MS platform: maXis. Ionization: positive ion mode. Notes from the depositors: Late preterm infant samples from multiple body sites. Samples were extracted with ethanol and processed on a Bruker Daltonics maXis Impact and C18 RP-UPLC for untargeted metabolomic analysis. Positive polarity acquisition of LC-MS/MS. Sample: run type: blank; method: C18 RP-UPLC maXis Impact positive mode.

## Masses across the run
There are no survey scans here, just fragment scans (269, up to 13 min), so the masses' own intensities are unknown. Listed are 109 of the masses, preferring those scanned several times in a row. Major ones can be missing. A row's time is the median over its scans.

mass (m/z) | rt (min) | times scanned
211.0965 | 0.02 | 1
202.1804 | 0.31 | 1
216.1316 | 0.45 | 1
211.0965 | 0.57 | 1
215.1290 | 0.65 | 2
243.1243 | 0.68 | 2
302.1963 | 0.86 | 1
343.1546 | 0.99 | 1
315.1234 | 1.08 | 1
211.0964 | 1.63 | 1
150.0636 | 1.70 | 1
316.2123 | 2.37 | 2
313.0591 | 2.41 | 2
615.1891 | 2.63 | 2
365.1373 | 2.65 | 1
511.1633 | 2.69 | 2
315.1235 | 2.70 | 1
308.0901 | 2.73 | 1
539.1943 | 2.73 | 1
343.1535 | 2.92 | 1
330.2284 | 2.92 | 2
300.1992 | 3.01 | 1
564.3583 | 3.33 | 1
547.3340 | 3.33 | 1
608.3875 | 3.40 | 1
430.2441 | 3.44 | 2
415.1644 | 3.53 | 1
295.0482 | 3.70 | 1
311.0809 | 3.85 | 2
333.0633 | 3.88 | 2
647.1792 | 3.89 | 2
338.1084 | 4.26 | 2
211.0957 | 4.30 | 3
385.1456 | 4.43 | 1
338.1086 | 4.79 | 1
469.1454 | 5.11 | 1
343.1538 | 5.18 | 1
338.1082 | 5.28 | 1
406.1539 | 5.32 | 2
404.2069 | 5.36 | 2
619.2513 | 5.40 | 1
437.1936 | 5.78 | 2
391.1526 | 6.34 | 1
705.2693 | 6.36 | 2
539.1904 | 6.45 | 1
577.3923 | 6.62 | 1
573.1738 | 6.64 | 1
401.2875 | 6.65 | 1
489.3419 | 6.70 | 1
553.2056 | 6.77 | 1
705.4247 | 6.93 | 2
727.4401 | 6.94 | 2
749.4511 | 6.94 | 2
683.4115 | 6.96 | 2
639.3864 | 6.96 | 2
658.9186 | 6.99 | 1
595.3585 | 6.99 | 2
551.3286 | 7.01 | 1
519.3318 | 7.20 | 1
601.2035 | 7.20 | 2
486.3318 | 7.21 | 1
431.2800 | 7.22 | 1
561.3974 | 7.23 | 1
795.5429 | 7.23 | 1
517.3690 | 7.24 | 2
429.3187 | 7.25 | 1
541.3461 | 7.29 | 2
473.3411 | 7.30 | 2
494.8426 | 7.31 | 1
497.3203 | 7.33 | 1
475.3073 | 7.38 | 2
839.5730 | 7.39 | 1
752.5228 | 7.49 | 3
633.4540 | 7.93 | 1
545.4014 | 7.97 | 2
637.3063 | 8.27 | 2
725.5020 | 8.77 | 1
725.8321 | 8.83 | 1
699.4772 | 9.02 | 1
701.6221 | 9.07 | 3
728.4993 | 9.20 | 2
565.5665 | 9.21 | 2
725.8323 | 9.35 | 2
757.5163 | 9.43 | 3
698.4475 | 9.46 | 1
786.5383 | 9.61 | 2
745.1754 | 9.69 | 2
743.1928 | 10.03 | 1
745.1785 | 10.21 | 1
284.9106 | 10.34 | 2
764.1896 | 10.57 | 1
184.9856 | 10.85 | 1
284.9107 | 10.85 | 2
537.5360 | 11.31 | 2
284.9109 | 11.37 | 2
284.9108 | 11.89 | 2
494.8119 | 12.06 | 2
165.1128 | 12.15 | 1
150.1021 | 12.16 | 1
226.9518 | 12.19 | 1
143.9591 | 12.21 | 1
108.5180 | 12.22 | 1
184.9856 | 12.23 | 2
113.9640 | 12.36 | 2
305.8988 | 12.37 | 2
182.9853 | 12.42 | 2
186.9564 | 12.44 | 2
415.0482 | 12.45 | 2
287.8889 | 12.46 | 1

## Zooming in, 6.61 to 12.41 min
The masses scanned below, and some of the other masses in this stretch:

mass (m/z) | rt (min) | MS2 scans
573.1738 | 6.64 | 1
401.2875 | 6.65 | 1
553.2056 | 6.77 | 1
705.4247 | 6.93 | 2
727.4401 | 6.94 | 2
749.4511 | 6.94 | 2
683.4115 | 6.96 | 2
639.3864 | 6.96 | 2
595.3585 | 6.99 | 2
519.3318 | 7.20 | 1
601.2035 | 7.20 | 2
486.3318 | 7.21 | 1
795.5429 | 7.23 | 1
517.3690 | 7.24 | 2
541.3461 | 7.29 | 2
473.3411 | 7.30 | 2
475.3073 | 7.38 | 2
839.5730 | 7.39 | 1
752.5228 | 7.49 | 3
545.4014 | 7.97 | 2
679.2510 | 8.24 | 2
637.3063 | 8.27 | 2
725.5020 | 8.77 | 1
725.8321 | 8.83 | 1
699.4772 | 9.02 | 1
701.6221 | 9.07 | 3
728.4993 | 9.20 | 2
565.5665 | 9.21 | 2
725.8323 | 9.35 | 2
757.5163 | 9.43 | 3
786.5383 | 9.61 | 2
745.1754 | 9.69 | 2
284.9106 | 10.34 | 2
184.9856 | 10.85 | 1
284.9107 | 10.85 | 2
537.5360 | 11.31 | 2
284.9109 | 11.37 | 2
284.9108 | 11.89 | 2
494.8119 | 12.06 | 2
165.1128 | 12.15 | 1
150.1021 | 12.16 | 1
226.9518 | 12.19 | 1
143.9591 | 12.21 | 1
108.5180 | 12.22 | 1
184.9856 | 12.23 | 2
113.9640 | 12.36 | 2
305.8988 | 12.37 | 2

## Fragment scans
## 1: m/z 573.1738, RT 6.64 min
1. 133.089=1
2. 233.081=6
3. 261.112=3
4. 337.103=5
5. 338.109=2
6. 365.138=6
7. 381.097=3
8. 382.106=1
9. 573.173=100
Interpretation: C30H30NaO10+; most likely C30H30O10 as [M+Na]+. No structure assigned. This scan alone may not settle the call.
Candidates for C30H30O10 [M+Na]+, with the chance of each:
13% O=C(OCCOCCOC(=O)c1ccccc1C(=O)OCCOCCOC(=O)c1ccccc1)c1ccccc1 (in silico)
87% other

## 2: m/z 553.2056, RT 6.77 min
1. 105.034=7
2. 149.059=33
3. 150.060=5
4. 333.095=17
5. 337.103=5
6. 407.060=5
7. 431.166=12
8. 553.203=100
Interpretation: C28H34NaO10+; most likely C28H34O10 as [M+Na]+. No structure assigned.
Fragment ions:
105.034 C7H5O+
337.103 C18H18NaO5+
431.166 C21H28NaO8+ (loss of C7H6O2)
553.203 C28H34NaO10+ (precursor)

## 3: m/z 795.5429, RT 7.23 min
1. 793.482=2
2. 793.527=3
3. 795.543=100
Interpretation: Ion formula C39H80NaO14+; adduct and structure open. This ion alone may not settle the call.

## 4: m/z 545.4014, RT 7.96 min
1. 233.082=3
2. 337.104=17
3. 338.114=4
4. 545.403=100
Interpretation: Best ion formula, uncertain: C28H58NaO8+. This ion alone may not settle the call.

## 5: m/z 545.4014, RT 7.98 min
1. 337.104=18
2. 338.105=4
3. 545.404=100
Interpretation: Best ion formula, uncertain: C28H58NaO8+. This ion alone may not settle the call.

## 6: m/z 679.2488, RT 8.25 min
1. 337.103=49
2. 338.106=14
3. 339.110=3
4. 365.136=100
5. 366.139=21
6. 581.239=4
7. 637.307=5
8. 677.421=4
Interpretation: Ranked ion formulas (unconfirmed): C29H43O18+, score 0.20.

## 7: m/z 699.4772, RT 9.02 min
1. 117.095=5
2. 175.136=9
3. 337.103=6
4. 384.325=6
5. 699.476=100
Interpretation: A weak lead: PC 30:4, C38H68NO8P, [M+H]+. What was isolated is the M+1 isotope of that ion.

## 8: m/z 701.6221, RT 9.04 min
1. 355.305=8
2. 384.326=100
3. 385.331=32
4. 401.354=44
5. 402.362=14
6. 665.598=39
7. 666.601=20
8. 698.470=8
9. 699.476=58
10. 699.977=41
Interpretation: Best ion formula, uncertain: C44H81N2O4+.
Fragment ions:
384.326 C26H42NO+
401.354 C26H45N2O+
665.598 C44H77N2O2+ (loss of 2 H2O)

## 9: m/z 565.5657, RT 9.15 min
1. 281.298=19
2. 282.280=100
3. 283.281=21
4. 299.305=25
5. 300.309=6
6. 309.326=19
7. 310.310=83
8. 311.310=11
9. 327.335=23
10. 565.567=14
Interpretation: [M+H]+ of C36H72N2O2; probably N-[2-(hexadecanoylamino)ethyl]octadecanamide, CCCCCCCCCCCCCCCCCC(=O)NCCNC(=O)CCCCCCCCCCCCCCC or a near isomer. Likely class: Fatty Acyls.
Fragment ions:
281.298 C18H37N2+
282.280 C18H36NO+
299.305 C18H39N2O+
309.326 C20H41N2+
310.310 C20H40NO+
327.335 C20H43N2O+
565.567 C36H73N2O2+ (precursor)

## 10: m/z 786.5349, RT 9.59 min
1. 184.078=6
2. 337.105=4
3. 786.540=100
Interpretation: Best ion formula, uncertain: C44H78NNaO7P+. This ion alone may not settle the call.

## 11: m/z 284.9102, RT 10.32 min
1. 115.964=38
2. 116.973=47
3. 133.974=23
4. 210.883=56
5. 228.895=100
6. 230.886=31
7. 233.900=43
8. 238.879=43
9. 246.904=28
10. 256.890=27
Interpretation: Likely inorganic or metal-containing ion.

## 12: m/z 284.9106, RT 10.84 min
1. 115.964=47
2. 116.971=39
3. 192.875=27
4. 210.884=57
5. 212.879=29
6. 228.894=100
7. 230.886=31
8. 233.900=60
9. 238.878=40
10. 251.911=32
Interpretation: Likely inorganic or metal-containing ion.

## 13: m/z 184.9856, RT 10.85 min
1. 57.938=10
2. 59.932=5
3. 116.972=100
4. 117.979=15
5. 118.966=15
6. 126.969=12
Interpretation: Likely inorganic or metal-containing ion.

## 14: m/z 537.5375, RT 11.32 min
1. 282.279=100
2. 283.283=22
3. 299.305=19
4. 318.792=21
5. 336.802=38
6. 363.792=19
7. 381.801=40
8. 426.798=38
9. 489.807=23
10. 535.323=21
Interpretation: [M+H]+ of C34H68N2O2; a weak lead is N-[2-(hexadecanoylamino)ethyl]hexadecanamide, CCCCCCCCCCCCCCCC(=O)NCCNC(=O)CCCCCCCCCCCCCCC or something close to it. Some main peaks are unassigned, so the spectrum may be mixed.

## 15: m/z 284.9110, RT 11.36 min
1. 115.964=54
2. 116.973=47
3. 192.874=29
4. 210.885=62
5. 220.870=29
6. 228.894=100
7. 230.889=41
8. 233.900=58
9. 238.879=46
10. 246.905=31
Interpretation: Likely inorganic or metal-containing ion.

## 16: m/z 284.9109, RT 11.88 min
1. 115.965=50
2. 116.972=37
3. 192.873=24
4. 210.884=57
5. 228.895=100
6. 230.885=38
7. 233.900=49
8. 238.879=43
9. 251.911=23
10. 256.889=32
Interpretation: Likely inorganic or metal-containing ion.

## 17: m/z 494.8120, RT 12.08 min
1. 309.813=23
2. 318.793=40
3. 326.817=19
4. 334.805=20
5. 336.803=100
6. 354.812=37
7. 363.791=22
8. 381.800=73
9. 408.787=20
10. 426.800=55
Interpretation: Likely inorganic or metal-containing ion.

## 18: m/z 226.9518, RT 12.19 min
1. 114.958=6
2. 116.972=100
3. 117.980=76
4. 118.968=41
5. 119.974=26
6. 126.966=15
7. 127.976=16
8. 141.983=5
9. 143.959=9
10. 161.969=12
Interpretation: Likely salt cluster ion.

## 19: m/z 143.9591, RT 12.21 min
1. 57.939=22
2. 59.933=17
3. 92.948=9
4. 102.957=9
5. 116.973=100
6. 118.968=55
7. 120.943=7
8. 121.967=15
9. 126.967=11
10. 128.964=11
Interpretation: Likely inorganic or metal-containing ion.

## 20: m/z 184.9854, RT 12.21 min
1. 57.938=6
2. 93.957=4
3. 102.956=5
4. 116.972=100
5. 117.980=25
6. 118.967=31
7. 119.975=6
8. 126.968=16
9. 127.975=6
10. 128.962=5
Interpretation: Likely inorganic or metal-containing ion.

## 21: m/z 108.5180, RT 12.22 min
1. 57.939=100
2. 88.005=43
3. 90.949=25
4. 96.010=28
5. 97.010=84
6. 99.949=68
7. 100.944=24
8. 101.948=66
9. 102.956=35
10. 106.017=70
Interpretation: Likely inorganic or metal-containing ion. This scan alone may not settle the call.

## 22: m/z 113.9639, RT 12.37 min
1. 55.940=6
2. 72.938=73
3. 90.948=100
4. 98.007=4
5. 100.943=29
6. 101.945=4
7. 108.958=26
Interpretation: Likely inorganic or metal-containing ion.

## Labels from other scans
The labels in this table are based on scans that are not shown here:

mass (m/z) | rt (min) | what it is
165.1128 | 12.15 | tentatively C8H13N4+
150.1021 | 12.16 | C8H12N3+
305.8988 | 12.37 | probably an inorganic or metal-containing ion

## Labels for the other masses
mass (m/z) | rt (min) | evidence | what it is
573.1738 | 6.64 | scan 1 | probably C30H30O10 [M+Na]+
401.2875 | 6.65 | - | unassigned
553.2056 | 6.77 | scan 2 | probably C28H34O10 [M+Na]+
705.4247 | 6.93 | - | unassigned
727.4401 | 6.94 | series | likely an ethoxylated polymer, one of a series with steps of C2H4O
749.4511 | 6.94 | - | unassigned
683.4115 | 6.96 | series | likely an ethoxylated polymer, one of a series with steps of C2H4O
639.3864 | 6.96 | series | likely an ethoxylated polymer, one of a series with steps of C2H4O
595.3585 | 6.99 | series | likely an ethoxylated polymer, one of a series with steps of C2H4O
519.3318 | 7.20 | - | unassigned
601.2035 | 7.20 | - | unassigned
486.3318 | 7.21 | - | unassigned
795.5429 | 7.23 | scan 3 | probably C39H80NaO14+
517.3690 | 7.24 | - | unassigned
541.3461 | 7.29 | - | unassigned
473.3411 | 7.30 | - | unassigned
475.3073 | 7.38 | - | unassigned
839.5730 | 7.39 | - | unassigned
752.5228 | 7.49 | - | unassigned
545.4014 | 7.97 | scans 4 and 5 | tentatively C28H58NaO8+
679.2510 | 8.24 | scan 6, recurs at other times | unassigned (perhaps background, or a peak's tail)
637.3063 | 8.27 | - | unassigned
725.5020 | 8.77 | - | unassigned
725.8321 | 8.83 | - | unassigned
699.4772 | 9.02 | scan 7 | perhaps an isotope peak of C38H69NO8P+
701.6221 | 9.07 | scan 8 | tentatively C44H81N2O4+
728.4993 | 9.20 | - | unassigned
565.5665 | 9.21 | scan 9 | likely N-[2-(hexadecanoylamino)ethyl]octadecanamide or an isomer, C36H72N2O2 [M+H]+, usually a lab contaminant
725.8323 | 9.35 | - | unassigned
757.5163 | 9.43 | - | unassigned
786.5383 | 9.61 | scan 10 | tentatively C44H78NNaO7P+
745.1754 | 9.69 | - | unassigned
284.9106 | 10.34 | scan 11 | probably an inorganic or metal-containing ion
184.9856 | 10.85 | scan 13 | probably an inorganic or metal-containing ion
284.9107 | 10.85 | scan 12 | probably an inorganic or metal-containing ion
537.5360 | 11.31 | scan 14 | tentatively N-[2-(hexadecanoylamino)ethyl]hexadecanamide or an isomer, C34H68N2O2 [M+H]+ (the spectrum may be mixed), usually a lab contaminant
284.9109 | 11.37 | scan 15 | probably an inorganic or metal-containing ion
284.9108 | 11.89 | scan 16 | probably an inorganic or metal-containing ion
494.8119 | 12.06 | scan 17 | probably an inorganic or metal-containing ion
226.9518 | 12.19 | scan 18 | probably a salt cluster ion
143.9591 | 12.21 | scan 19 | probably an inorganic or metal-containing ion
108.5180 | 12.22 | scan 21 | probably an inorganic or metal-containing ion
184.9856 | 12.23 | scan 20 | probably an inorganic or metal-containing ion
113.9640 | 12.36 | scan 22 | probably an inorganic or metal-containing ion